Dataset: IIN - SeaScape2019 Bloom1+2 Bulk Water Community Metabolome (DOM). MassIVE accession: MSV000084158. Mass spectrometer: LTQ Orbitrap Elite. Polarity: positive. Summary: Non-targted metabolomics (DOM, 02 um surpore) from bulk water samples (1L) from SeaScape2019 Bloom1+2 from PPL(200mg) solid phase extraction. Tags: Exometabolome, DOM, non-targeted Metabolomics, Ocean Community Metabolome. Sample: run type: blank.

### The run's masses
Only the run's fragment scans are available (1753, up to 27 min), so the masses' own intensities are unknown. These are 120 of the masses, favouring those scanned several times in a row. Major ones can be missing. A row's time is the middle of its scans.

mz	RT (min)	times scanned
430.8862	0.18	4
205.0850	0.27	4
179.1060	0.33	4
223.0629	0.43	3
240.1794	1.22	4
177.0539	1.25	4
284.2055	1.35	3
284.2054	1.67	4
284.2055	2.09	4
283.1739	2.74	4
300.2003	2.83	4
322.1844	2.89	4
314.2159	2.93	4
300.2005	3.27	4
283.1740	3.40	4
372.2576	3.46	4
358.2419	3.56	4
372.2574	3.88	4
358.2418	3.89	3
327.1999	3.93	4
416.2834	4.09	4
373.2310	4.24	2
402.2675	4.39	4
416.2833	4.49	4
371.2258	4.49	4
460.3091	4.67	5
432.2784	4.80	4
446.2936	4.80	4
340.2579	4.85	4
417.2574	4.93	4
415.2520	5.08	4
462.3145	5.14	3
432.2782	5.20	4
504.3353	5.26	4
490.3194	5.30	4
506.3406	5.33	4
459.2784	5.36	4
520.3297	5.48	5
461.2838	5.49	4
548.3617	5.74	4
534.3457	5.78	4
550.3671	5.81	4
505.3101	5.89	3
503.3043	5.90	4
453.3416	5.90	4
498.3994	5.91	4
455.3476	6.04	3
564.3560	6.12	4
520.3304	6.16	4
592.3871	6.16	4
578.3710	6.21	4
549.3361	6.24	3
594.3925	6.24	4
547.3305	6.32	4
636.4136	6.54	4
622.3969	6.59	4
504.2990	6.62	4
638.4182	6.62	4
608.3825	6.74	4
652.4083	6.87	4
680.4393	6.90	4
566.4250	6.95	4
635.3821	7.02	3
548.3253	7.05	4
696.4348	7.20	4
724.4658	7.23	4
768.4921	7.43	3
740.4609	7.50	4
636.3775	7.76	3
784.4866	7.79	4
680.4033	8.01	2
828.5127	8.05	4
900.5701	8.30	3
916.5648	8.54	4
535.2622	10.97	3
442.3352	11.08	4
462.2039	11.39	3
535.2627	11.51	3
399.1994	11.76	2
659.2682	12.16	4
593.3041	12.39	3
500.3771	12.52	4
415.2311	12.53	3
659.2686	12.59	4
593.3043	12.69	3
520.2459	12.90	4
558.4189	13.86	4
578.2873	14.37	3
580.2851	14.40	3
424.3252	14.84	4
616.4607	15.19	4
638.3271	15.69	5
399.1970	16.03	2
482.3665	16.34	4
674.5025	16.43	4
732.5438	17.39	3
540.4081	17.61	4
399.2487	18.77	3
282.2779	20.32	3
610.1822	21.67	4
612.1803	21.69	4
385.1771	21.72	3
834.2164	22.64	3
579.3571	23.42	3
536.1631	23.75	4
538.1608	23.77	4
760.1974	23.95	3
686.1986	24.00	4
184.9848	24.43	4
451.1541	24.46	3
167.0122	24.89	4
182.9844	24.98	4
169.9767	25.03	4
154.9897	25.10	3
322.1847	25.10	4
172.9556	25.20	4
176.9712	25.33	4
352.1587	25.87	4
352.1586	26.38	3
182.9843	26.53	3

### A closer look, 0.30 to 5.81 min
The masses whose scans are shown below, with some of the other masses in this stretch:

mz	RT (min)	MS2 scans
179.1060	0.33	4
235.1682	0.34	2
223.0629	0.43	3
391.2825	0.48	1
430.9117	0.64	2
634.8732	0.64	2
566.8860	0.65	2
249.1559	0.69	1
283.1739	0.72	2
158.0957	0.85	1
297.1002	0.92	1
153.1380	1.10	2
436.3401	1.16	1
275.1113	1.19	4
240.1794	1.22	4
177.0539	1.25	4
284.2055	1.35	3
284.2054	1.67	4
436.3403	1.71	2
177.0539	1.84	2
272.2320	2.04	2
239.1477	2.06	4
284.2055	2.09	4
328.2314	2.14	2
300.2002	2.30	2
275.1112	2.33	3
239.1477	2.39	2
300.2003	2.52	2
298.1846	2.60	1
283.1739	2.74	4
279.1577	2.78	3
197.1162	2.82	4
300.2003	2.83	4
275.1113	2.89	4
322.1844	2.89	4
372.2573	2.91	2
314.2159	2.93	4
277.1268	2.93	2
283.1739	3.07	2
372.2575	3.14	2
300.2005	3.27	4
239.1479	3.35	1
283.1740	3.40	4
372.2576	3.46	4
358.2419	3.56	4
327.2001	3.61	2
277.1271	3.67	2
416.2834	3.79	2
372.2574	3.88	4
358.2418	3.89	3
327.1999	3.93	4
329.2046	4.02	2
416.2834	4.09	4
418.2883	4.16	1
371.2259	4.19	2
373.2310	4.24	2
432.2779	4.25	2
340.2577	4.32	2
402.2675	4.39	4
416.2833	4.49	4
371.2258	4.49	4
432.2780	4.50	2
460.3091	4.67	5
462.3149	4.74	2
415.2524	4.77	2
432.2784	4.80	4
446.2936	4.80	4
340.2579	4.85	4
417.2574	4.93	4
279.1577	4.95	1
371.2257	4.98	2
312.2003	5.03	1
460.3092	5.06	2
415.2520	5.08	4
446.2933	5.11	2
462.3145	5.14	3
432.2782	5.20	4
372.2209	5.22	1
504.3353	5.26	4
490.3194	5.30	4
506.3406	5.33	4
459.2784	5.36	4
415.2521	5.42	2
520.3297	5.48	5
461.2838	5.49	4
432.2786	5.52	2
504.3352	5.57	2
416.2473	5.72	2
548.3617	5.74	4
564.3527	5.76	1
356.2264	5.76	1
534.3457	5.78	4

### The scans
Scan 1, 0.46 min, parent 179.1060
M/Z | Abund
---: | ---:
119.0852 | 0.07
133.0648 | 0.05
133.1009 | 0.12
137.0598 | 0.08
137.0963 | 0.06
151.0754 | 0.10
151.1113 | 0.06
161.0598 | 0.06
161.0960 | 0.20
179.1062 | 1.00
Composition C11H15O2+; not identified further.
Peak formulas, by exact mass:
  119.0852 C9H11+ loss of C2H4O2
  133.0648 C9H9O+ loss of C2H6O
  133.1009 C10H13+ loss of CH2O2
  137.0598 C8H9O2+ loss of C3H6
  137.0963 C9H13O+ loss of C2H2O
  151.0754 C9H11O2+ loss of C2H4
  151.1113 C10H15O+ loss of CO
  161.0960 C11H13O+ loss of H2O
  179.1062 C11H15O2+ (precursor)

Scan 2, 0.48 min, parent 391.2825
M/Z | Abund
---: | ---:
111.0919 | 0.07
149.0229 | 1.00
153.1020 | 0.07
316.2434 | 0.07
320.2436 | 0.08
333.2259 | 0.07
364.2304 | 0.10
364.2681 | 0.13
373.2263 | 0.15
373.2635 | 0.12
Fragments with one fitting formula: 153.1020 C8H13N2O+. No confident formula. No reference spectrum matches.

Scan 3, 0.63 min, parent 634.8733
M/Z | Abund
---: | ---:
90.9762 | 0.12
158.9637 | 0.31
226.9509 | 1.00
Likely salt cluster ion.

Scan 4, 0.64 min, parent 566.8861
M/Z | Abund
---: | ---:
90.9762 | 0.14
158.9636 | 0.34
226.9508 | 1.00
Likely salt cluster ion.

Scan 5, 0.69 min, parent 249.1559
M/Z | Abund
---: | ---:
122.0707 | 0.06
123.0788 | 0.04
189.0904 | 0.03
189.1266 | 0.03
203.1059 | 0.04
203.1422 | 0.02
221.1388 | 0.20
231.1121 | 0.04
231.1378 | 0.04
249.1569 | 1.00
Tentative composition C12H22N2NaO2+. This ion alone may not settle the call.

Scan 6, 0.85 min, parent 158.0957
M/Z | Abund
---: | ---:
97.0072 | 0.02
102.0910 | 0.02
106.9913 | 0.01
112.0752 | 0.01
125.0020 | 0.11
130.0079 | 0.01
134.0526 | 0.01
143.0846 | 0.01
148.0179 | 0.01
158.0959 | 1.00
Fragments with one fitting formula: 143.0846 C11H11+. No confident formula. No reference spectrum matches.

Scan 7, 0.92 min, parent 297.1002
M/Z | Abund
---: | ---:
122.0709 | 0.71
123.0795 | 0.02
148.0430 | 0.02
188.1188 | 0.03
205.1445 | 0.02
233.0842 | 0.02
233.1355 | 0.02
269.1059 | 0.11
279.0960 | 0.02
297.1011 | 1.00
Tentative composition C12H17N4O3S+.
Peak formulas, by exact mass:
  122.0709 C6H8N3+
  269.1059 C11H17N4O2S+ loss of CO
  297.1011 C12H17N4O3S+ (precursor)

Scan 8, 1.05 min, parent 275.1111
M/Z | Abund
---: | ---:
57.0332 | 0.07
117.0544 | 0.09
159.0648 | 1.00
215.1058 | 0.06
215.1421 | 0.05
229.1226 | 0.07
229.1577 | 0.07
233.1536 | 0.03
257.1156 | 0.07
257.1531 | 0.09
Tentative composition C12H19O7+.
Peak formulas, by exact mass:
  57.0332 C3H5O+
  117.0544 C5H9O3+
  159.0648 C7H11O4+
Structure candidates for C12H18O7 [M+H]+, most likely first:
  2,3-diacetyloxypropyl 4-oxopentanoate, CC(=O)CCC(=O)OCC(COC(C)=O)OC(C)=O: 9%
  CC(=O)CCC(=O)OC(COC(C)=O)COC(C)=O (in silico): 8%
  other: 83%

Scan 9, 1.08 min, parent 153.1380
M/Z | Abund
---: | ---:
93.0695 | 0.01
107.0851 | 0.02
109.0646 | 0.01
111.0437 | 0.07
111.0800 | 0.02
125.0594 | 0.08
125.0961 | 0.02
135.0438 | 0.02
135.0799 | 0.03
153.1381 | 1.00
Tentative composition C9H17N2+. This spectrum alone may not be enough to confirm it.

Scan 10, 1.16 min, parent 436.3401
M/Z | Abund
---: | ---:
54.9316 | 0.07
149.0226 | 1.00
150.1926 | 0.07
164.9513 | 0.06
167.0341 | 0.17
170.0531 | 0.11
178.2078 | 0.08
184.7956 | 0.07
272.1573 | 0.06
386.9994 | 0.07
Composition C26H46NO4+; not identified further.
Peak formulas, by exact mass:
  149.0226 C8H5O3+
  167.0341 C8H7O4+
Structure candidates for C26H42O4 [M+NH4]+, most likely first:
  Dinonyl phthalate, CCCCCCCCCOC(=O)c1ccccc1C(=O)OCCCCCCCCC: 16%
  Octyl decyl phthalate, CCCCCCCCCCOC(=O)c1ccccc1C(=O)OCCCCCCCC: 7%
  2-octadecoxycarbonylbenzoic acid, CCCCCCCCCCCCCCCCCCOC(=O)c1ccccc1C(=O)O: 6%
  bis(2-ethylheptyl) benzene-1,2-dicarboxylate, CCCCCC(CC)COC(=O)c1ccccc1C(=O)OCC(CC)CCCCC: 5%
  CCCCC(C)COC(=O)c1ccccc1C(=O)OCCC(C)CC(C)CCCC: 4%
  other: 62%

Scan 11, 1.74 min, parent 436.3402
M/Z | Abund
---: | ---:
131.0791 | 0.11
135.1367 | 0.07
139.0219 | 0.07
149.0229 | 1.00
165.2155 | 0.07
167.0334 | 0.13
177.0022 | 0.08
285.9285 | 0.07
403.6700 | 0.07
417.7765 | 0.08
Composition C26H46NO4+; not identified further. Likely class: Benzene and substituted derivatives.
Peak formulas, by exact mass:
  149.0229 C8H5O3+
  167.0334 C8H7O4+
Structure candidates for C26H42O4 [M+NH4]+, most likely first:
  Dinonyl phthalate, CCCCCCCCCOC(=O)c1ccccc1C(=O)OCCCCCCCCC: 13%
  2-octadecoxycarbonylbenzoic acid, CCCCCCCCCCCCCCCCCCOC(=O)c1ccccc1C(=O)O: 6%
  bis(2-ethylheptyl) benzene-1,2-dicarboxylate, CCCCCC(CC)COC(=O)c1ccccc1C(=O)OCC(CC)CCCCC: 6%
  Octyl decyl phthalate, CCCCCCCCCCOC(=O)c1ccccc1C(=O)OCCCCCCCC: 5%
  2-(16-methylheptadecan-5-yloxycarbonyl)benzoic acid, CCCCC(CCCCCCCCCCC(C)C)OC(=O)c1ccccc1C(=O)O: 3%
  other: 67%

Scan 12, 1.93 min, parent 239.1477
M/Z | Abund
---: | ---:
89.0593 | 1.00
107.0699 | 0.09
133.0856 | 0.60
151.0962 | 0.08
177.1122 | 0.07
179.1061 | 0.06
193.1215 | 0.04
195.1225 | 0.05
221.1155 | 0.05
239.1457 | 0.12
Composition C10H23O6+; not identified further. Likely class: Organooxygen compounds. Possibly formed in the source.
Peak formulas, by exact mass:
  89.0593 C4H9O2+
  107.0699 C4H11O3+
  133.0856 C6H13O3+
  151.0962 C6H15O4+ loss of C4H8O2
  177.1122 C8H17O4+ loss of C2H6O2
  195.1225 C8H19O5+ loss of C2H4O
  239.1457 C10H23O6+ (precursor)

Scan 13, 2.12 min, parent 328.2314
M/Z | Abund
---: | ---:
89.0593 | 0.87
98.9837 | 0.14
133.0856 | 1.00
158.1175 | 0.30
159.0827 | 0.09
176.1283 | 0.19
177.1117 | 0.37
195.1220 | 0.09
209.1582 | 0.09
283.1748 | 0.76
Tentative composition C14H34NO7+. Likely class: Organooxygen compounds.
Peak formulas, by exact mass:
  89.0593 C4H9O2+
  133.0856 C6H13O3+
  158.1175 C8H16NO2+
  176.1283 C8H18NO3+
  177.1117 C8H17O4+
  195.1220 C8H19O5+
  283.1748 C12H27O7+ loss of C2H7N

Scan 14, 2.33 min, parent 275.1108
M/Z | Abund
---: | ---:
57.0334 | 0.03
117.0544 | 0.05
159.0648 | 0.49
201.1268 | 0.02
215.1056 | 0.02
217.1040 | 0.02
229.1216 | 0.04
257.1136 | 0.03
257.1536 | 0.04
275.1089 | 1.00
Fragments with one fitting formula: 159.0648 C7H11O4+, 117.0544 C5H9O3+, 57.0334 C3H5O+. Candidate ion formulas, none certain: C12H19O7+ 0.43. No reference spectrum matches.

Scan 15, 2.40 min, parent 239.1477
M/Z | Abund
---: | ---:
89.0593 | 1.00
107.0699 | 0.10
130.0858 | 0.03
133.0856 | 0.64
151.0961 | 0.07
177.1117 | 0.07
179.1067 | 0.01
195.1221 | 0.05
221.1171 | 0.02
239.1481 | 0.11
Composition C10H23O6+; not identified further. Possibly formed in the source.
Peak formulas, by exact mass:
  89.0593 C4H9O2+
  107.0699 C4H11O3+
  133.0856 C6H13O3+
  151.0961 C6H15O4+ loss of C4H8O2
  177.1117 C8H17O4+ loss of C2H6O2
  195.1221 C8H19O5+ loss of C2H4O
  239.1481 C10H23O6+ (precursor)

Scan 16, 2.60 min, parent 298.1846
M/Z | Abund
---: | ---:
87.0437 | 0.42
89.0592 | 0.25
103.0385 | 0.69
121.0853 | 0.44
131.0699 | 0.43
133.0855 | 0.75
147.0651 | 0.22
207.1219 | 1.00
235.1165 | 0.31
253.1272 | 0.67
Ion C12H28NO7+, likely [M+NH4]+ of C12H24O7; structure open. Likely class: Carboxylic acids and derivatives.
Peak formulas, by exact mass:
  87.0437 C4H7O2+
  89.0592 C4H9O2+
  103.0385 C4H7O3+
  121.0853 C5H13O3+
  131.0699 C6H11O3+
  133.0855 C6H13O3+
  147.0651 C6H11O4+
  207.1219 C9H19O5+ loss of C3H9NO2
  235.1165 C10H19O6+
  253.1272 C10H21O7+ loss of C2H7N
Structure candidates for C12H24O7 [M+NH4]+, most likely first:
  CCOC(=O)COCCOCCOCCOCCO: 48%
  other: 52%

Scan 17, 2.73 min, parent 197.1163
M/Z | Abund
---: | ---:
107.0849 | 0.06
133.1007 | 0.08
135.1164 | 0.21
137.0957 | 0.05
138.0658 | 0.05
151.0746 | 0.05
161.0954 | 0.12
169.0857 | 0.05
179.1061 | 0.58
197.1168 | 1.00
[M+H]+ of C11H16O3. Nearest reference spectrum Loliolide, C12=CC(=O)OC1(C)CC(O)CC2(C)C; the fit is partial, so an isomer is as likely. Belongs to Organoheterocyclic compounds / Benzofurans.
Peak formulas, by exact mass:
  107.0849 C8H11+ loss of C3H6O3
  133.1007 C10H13+ loss of CH2O2 + H2O
  135.1164 C10H15+ loss of CH2O3
  137.0957 C9H13O+ loss of C2H4O2
  151.0746 C9H11O2+ loss of C2H6O
  161.0954 C11H13O+ loss of 2 H2O
  179.1061 C11H15O2+ loss of H2O
  197.1168 C11H17O3+ (precursor)

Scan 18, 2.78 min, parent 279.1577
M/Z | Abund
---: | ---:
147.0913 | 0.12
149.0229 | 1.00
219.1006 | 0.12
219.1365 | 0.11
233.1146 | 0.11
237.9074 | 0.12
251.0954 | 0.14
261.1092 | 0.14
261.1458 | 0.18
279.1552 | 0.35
Composition C16H23O4+; not identified further. Likely class: Benzene and substituted derivatives.
Peak formulas, by exact mass:
  149.0229 C8H5O3+
  219.1006 C13H15O3+ loss of C3H8O
  219.1365 C14H19O2+ loss of C2H4O2
  279.1552 C16H23O4+ (precursor)
Structure candidates for C16H22O4 [M+H]+, most likely first:
  Octyl hydrogen phthalate, CCCCCCCCOC(=O)c1ccccc1C(=O)O: 7%
  Diisobutyl phthalate, CC(C)COC(=O)c1ccccc1C(=O)OCC(C)C: 5%
  2-Methyl butyl propyl phthalate, CCCOC(=O)c1ccccc1C(=O)OCC(C)CC: 4%
  other: 84%

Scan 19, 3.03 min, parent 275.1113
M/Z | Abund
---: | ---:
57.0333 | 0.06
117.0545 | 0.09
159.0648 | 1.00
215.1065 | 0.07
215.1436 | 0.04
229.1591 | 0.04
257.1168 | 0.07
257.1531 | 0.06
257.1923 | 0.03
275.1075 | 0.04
Tentative composition C12H19O7+.
Peak formulas, by exact mass:
  57.0333 C3H5O+
  117.0545 C5H9O3+
  159.0648 C7H11O4+
Structure candidates for C12H18O7 [M+H]+, most likely first:
  2,3-diacetyloxypropyl 4-oxopentanoate, CC(=O)CCC(=O)OCC(COC(C)=O)OC(C)=O: 9%
  CC(=O)CCC(=O)OC(COC(C)=O)COC(C)=O (in silico): 8%
  other: 83%

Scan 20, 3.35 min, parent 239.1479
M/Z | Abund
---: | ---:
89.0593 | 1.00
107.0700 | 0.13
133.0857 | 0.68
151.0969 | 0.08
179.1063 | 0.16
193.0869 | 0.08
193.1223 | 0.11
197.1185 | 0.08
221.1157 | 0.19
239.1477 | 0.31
Tentatively pentaethylene glycol, OCCOCCOCCOCCOCCO (C10H22O6, [M+H]+). This spectrum alone may not be enough to confirm it.
Peak formulas, by exact mass:
  89.0593 C4H9O2+
  107.0700 C4H11O3+
  133.0857 C6H13O3+
  151.0969 C6H15O4+ loss of C4H8O2
  239.1477 C10H23O6+ (precursor)
Structure candidates for C10H22O6 [M+H]+, most likely first:
  pentaethylene glycol, OCCOCCOCCOCCOCCO: 61%
  other: 39%

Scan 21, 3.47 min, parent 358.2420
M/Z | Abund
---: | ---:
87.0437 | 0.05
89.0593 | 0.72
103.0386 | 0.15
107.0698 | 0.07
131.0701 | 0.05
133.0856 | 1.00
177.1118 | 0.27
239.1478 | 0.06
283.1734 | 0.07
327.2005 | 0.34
Ion C15H36NO8+, likely [M+NH4]+ of C15H32O8; structure open. Likely class: Organooxygen compounds.
Peak formulas, by exact mass:
  87.0437 C4H7O2+
  89.0593 C4H9O2+
  103.0386 C4H7O3+
  107.0698 C4H11O3+
  131.0701 C6H11O3+
  133.0856 C6H13O3+
  177.1118 C8H17O4+
  239.1478 C10H23O6+
  283.1734 C12H27O7+ loss of C3H9NO
  327.2005 C14H31O8+ loss of CH5N

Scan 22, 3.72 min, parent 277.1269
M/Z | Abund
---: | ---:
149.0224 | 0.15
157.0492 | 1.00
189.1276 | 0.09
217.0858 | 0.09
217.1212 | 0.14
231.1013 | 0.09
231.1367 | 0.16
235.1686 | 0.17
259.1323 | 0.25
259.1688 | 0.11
Likely Triethyl citrate, CCOC(=O)CC(O)(CC(=O)OCC)C(=O)OCC or a close isomer (C12H20O7, [M+H]+).
Peak formulas, by exact mass:
  149.0224 C8H5O3+
  157.0492 C7H9O4+
Structure candidates for C12H20O7 [M+H]+, most likely first:
  Triethyl citrate, CCOC(=O)CC(O)(CC(=O)OCC)C(=O)OCC: 29%
  diethyl 3-hydroxy-3-(2-methoxyacetyl)pentanedioate, CCOC(=O)CC(O)(CC(=O)OCC)C(=O)COC: 3%
  other: 68%

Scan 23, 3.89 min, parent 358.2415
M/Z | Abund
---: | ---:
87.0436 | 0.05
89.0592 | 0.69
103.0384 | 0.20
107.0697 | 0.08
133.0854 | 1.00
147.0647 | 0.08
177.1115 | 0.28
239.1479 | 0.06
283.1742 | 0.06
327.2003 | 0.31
Ion C15H36NO8+, likely [M+NH4]+ of C15H32O8; structure open.
Peak formulas, by exact mass:
  87.0436 C4H7O2+
  89.0592 C4H9O2+
  103.0384 C4H7O3+
  107.0697 C4H11O3+
  133.0854 C6H13O3+
  147.0647 C6H11O4+
  177.1115 C8H17O4+
  239.1479 C10H23O6+
  283.1742 C12H27O7+ loss of C3H9NO
  327.2003 C14H31O8+ loss of CH5N

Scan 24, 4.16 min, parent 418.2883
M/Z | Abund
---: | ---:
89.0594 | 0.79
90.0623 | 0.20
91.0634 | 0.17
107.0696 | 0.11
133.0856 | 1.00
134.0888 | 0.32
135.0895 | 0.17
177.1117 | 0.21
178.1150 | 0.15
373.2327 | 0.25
Fragments with one fitting formula: 133.0856 C6H13O3+, 107.0696 C4H11O3+, 89.0594 C4H9O2+. Possible markers: 133.0856 (polyethylene glycol unit), 89.0594 (polyethylene glycol unit). No confident formula. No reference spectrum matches.

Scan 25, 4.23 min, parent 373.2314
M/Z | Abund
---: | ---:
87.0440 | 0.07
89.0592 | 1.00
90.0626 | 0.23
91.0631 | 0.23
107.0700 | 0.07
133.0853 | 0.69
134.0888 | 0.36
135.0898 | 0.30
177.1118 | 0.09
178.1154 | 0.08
Fragments with one fitting formula: 133.0853 C6H13O3+, 107.0700 C4H11O3+, 89.0592 C4H9O2+, 87.0440 C4H7O2+. Possible markers: 133.0853 (polyethylene glycol unit), 89.0592 (polyethylene glycol unit). No confident formula. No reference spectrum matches.

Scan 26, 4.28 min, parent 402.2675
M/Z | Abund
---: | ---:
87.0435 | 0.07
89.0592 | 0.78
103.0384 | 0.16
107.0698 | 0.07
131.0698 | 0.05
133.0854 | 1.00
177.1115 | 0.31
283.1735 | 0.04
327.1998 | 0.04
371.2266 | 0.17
Tentatively COCCOCCOCCOCCOCCOCCOCCOCCO (C17H36O9, [M+NH4]+).
Peak formulas, by exact mass:
  87.0435 C4H7O2+
  89.0592 C4H9O2+
  103.0384 C4H7O3+
  107.0698 C4H11O3+
  131.0698 C6H11O3+
  133.0854 C6H13O3+
  177.1115 C8H17O4+
  283.1735 C12H27O7+
  327.1998 C14H31O8+ loss of C3H9NO
  371.2266 C16H35O9+ loss of CH5N
Structure candidates for C17H36O9 [M+NH4]+, most likely first:
  COCCOCCOCCOCCOCCOCCOCCOCCO: 56%
  other: 44%

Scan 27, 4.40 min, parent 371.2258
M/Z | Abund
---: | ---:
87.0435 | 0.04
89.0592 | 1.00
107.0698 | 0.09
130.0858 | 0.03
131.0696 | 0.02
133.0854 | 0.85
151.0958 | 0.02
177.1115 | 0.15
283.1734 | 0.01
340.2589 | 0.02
Composition C16H35O9+; not identified further. Likely class: Organooxygen compounds.
Peak formulas, by exact mass:
  87.0435 C4H7O2+
  89.0592 C4H9O2+
  107.0698 C4H11O3+
  133.0854 C6H13O3+
  177.1115 C8H17O4+

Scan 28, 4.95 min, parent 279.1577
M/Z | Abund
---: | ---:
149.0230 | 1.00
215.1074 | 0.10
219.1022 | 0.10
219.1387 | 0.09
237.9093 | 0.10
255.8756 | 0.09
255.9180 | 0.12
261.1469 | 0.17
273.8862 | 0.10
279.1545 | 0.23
Ion C16H23O4+, likely [M+H]+ of C16H22O4; structure open. Likely class: Benzene and substituted derivatives.
Peak formulas, by exact mass:
  149.0230 C8H5O3+
  261.1469 C16H21O3+ loss of H2O
Structure candidates for C16H22O4 [M+H]+, most likely first:
  Dibutyl phthalate, CCCCOC(=O)c1ccccc1C(=O)OCCCC: 22%
  Octyl hydrogen phthalate, CCCCCCCCOC(=O)c1ccccc1C(=O)O: 7%
  Diisobutyl phthalate, CC(C)COC(=O)c1ccccc1C(=O)OCC(C)C: 6%
  other: 65%

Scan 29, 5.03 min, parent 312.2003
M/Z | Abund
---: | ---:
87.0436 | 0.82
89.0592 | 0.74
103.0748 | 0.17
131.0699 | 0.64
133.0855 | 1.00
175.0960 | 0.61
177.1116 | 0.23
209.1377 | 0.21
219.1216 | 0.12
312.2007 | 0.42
Ion C13H30NO7+, likely [M+NH4]+ of C13H26O7; structure open.
Peak formulas, by exact mass:
  87.0436 C4H7O2+
  89.0592 C4H9O2+
  103.0748 C5H11O2+
  131.0699 C6H11O3+
  133.0855 C6H13O3+
  177.1116 C8H17O4+
  209.1377 C9H21O5+
  219.1216 C10H19O5+
  312.2007 C13H30NO7+ (precursor)
Structure candidates for C13H26O7 [M+NH4]+, most likely first:
  COCCOCCOCCOCCOCCC(=O)OC: 29%
  OCCOCCOCCOCCOCCOCC1CO1: 4%
  COCCOCCOCCOCCOCCOCC=O: 4%
  other: 63%

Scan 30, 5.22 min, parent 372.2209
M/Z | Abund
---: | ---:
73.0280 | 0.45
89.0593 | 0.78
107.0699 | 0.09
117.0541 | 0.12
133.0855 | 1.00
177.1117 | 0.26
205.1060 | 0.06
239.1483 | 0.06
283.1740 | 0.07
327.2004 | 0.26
Ion C15H34NO9+, likely [M+NH4]+ of C15H30O9; structure open. Likely class: Carboxylic acids and derivatives.
Peak formulas, by exact mass:
  73.0280 C3H5O2+
  89.0593 C4H9O2+
  107.0699 C4H11O3+
  117.0541 C5H9O3+
  133.0855 C6H13O3+
  177.1117 C8H17O4+
  239.1483 C10H23O6+
  283.1740 C12H27O7+ loss of C3H7NO2
  327.2004 C14H31O8+ loss of CH3NO
Structure candidates for C15H30O9 [M+NH4]+, most likely first:
  O=COCCOCCOCCOCCOCCOCCOCCO (in silico): 22%
  O=C(O)CCOCCOCCOCCOCCOCCOCCO: 5%
  other: 73%

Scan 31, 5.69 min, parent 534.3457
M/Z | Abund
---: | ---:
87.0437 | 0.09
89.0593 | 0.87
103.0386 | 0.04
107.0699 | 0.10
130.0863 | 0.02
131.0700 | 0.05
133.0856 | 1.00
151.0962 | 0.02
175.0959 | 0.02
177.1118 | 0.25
Ion C23H52NO12+, likely [M+NH4]+ of C23H48O12; structure open.
Peak formulas, by exact mass:
  87.0437 C4H7O2+
  89.0593 C4H9O2+
  107.0699 C4H11O3+
  131.0700 C6H11O3+
  133.0856 C6H13O3+
  177.1118 C8H17O4+
Structure candidates for C23H48O12 [M+NH4]+, most likely first:
  COCCOCCOCCOCCOCCOCCOCCOCCOCCOCCOCCO: 17%
  CC(O)COCCOCCOCCOCCOCCOCCOCCOCCOCCOCCO: 8%
  other: 75%

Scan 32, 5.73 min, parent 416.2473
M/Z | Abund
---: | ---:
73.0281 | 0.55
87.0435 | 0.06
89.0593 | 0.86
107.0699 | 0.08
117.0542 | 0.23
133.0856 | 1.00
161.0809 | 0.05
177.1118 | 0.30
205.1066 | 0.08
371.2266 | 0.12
Ion C17H38NO10+, likely [M+NH4]+ of C17H34O10; structure open.
Peak formulas, by exact mass:
  73.0281 C3H5O2+
  87.0435 C4H7O2+
  89.0593 C4H9O2+
  107.0699 C4H11O3+
  117.0542 C5H9O3+
  133.0856 C6H13O3+
  161.0809 C7H13O4+
  177.1118 C8H17O4+
  205.1066 C9H17O5+
  371.2266 C16H35O9+ loss of CH3NO
Structure candidates for C17H34O10 [M+NH4]+, most likely first:
  COC(=O)COCCOCCOCCOCCOCCOCCOCCO: 21%
  O=COCCOCCOCCOCCOCCOCCOCCOCCO (in silico): 10%
  O=C(O)CCOCCOCCOCCOCCOCCOCCOCCO: 5%
  other: 64%

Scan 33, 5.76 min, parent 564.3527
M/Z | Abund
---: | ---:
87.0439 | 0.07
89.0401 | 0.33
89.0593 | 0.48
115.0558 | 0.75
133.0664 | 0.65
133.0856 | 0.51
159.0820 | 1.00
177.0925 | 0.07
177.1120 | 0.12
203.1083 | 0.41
Fragments with one fitting formula: 133.0856 C6H13O3+, 89.0593 C4H9O2+, 87.0439 C4H7O2+. Possible markers: 133.0856 (polyethylene glycol unit), 89.0593 (polyethylene glycol unit). No confident formula. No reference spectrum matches.

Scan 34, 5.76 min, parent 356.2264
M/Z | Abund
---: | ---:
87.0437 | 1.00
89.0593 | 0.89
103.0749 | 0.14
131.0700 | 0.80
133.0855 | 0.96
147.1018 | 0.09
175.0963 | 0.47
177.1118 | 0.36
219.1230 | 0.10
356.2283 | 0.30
Ion C15H34NO8+, likely [M+NH4]+ of C15H30O8; structure open.
Peak formulas, by exact mass:
  87.0437 C4H7O2+
  89.0593 C4H9O2+
  103.0749 C5H11O2+
  131.0700 C6H11O3+
  133.0855 C6H13O3+
  147.1018 C7H15O3+
  175.0963 C8H15O4+
  177.1118 C8H17O4+
  356.2283 C15H34NO8+ (precursor)
Structure candidates for C15H30O8 [M+NH4]+, most likely first:
  COCCOCCOCCOCCOCCOCCC(=O)OC: 40%
  COCCOCCOCCOCCOCCOCCOCC=O: 4%
  other: 56%

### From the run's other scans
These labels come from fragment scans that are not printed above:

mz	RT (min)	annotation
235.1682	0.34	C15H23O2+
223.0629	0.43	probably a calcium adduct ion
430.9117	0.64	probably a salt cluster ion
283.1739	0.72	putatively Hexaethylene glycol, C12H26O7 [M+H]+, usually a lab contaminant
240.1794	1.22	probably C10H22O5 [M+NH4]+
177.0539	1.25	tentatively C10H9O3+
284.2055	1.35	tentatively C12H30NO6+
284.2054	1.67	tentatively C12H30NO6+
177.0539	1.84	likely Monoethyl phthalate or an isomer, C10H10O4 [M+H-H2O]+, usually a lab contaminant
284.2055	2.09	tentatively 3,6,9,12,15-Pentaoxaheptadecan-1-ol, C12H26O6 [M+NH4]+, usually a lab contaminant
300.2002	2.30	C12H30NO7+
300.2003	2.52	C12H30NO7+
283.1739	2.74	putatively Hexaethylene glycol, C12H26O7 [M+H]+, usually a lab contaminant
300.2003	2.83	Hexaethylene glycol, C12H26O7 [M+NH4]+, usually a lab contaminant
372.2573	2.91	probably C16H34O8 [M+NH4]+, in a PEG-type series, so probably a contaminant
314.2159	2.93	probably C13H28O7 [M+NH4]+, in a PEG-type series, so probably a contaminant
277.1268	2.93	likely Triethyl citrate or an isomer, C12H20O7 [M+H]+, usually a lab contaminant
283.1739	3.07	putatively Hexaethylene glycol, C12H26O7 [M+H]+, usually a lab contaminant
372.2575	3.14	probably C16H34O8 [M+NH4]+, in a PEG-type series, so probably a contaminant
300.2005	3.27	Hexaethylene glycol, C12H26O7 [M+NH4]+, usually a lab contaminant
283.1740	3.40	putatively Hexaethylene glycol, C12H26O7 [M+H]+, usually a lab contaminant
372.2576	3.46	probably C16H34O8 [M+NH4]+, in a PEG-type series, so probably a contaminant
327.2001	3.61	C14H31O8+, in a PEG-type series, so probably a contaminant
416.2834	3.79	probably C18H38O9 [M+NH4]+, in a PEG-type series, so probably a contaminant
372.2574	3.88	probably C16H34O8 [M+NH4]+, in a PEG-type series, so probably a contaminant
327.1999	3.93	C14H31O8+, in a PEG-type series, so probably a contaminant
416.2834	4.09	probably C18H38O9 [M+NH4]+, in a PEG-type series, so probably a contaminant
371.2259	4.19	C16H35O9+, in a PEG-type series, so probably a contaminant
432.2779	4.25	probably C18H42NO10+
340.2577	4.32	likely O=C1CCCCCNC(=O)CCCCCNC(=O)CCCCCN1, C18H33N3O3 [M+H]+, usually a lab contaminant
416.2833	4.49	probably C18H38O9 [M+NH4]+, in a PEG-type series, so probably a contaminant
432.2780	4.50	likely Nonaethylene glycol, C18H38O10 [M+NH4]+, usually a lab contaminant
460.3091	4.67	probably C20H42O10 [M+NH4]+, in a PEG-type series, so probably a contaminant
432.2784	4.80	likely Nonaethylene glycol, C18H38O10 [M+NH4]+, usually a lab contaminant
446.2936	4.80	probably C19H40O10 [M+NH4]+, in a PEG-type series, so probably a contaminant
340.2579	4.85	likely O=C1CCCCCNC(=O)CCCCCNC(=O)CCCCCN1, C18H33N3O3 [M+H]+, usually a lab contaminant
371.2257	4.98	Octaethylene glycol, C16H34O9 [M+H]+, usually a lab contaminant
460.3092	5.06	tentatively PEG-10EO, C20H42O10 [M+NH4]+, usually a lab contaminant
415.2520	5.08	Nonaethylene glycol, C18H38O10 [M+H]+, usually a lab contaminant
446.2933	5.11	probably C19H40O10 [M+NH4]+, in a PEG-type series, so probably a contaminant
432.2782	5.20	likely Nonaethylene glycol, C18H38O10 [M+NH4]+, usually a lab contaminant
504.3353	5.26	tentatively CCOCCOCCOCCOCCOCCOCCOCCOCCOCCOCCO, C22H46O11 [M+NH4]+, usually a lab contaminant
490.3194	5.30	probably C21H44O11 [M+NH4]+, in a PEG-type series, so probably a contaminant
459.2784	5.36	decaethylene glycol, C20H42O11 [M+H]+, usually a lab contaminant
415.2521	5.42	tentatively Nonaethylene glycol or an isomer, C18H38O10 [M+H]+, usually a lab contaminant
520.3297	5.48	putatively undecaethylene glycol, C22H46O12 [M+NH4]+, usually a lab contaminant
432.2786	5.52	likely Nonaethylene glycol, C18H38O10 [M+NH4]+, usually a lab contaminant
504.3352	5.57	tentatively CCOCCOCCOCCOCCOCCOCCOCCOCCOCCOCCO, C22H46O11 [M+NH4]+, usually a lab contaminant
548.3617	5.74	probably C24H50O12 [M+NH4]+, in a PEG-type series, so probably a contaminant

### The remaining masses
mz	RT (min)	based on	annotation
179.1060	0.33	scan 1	C11H15O2+
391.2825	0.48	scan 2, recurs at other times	unknown (perhaps background, or a peak's tail)
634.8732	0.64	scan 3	probably a salt cluster ion
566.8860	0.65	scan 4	probably a salt cluster ion
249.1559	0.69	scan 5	tentatively C12H22N2NaO2+
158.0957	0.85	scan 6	unknown
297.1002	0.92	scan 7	tentatively C12H17N4O3S+
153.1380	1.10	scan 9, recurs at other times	tentatively C9H17N2+ (perhaps background, or a peak's tail)
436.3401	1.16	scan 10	C26H46NO4+
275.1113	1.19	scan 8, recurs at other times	tentatively C12H19O7+ (perhaps background, or a peak's tail)
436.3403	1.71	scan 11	C26H46NO4+
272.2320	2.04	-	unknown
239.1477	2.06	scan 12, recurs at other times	C10H23O6+ (perhaps background, or a peak's tail)
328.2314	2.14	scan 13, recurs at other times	tentatively C14H34NO7+ (perhaps background, or a peak's tail)
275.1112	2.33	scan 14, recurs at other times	unknown (perhaps background, or a peak's tail)
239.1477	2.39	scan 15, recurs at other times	C10H23O6+ (perhaps background, or a peak's tail)
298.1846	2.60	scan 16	probably C12H24O7 [M+NH4]+
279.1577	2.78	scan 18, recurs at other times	C16H23O4+ (perhaps background, or a peak's tail)
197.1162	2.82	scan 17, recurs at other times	tentatively Loliolide or an isomer, C11H16O3 [M+H]+ (perhaps background, or a peak's tail)
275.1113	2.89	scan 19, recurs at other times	tentatively C12H19O7+ (perhaps background, or a peak's tail)
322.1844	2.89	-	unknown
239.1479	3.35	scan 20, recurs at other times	tentatively pentaethylene glycol, C10H22O6 [M+H]+, usually a lab contaminant (perhaps background, or a peak's tail)
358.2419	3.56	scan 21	probably C15H32O8 [M+NH4]+, in a PEG-type series, so probably a contaminant
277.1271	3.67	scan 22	likely Triethyl citrate or an isomer, C12H20O7 [M+H]+, usually a lab contaminant
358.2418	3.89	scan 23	probably C15H32O8 [M+NH4]+, in a PEG-type series, so probably a contaminant
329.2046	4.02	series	likely a PEG-type polymer or detergent, in a series 44.026 Da apart in neutral mass
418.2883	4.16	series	likely a PEG-type polymer or detergent, in a series 44.026 Da apart in neutral mass
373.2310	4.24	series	likely a PEG-type polymer or detergent, in a series 44.026 Da apart in neutral mass
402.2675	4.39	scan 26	tentatively COCCOCCOCCOCCOCCOCCOCCOCCO, C17H36O9 [M+NH4]+, usually a lab contaminant
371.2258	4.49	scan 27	C16H35O9+, in a PEG-type series, so probably a contaminant
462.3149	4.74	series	likely a PEG-type polymer or detergent, in a series 44.026 Da apart in neutral mass
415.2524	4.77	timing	probably [M+H]+ of the molecule that gives 432.2784 (likely Nonaethylene glycol), usually a lab contaminant
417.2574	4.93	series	likely a PEG-type polymer or detergent, in a series 44.026 Da apart in neutral mass
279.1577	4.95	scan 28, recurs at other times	probably C16H22O4 [M+H]+ (perhaps background, or a peak's tail)
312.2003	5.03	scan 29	probably C13H26O7 [M+NH4]+
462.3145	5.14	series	likely a PEG-type polymer or detergent, in a series 44.026 Da apart in neutral mass
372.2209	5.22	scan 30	probably C15H30O9 [M+NH4]+, in a PEG-type series, so probably a contaminant
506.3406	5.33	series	likely a PEG-type polymer or detergent, in a series 44.026 Da apart in neutral mass
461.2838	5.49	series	likely a PEG-type polymer or detergent, in a series 44.026 Da apart in neutral mass
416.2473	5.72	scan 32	probably C17H34O10 [M+NH4]+, in a PEG-type series, so probably a contaminant
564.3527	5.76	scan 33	unknown
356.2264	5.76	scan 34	probably C15H30O8 [M+NH4]+
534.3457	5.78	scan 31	probably C23H48O12 [M+NH4]+, in a PEG-type series, so probably a contaminant

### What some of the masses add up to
- At 4.80 min, 2 masses probably come from one molecule, likely Nonaethylene glycol (C18H38O10), usually a lab contaminant: 432.2784 [M+NH4]+ and 415.2524 [M+H]+.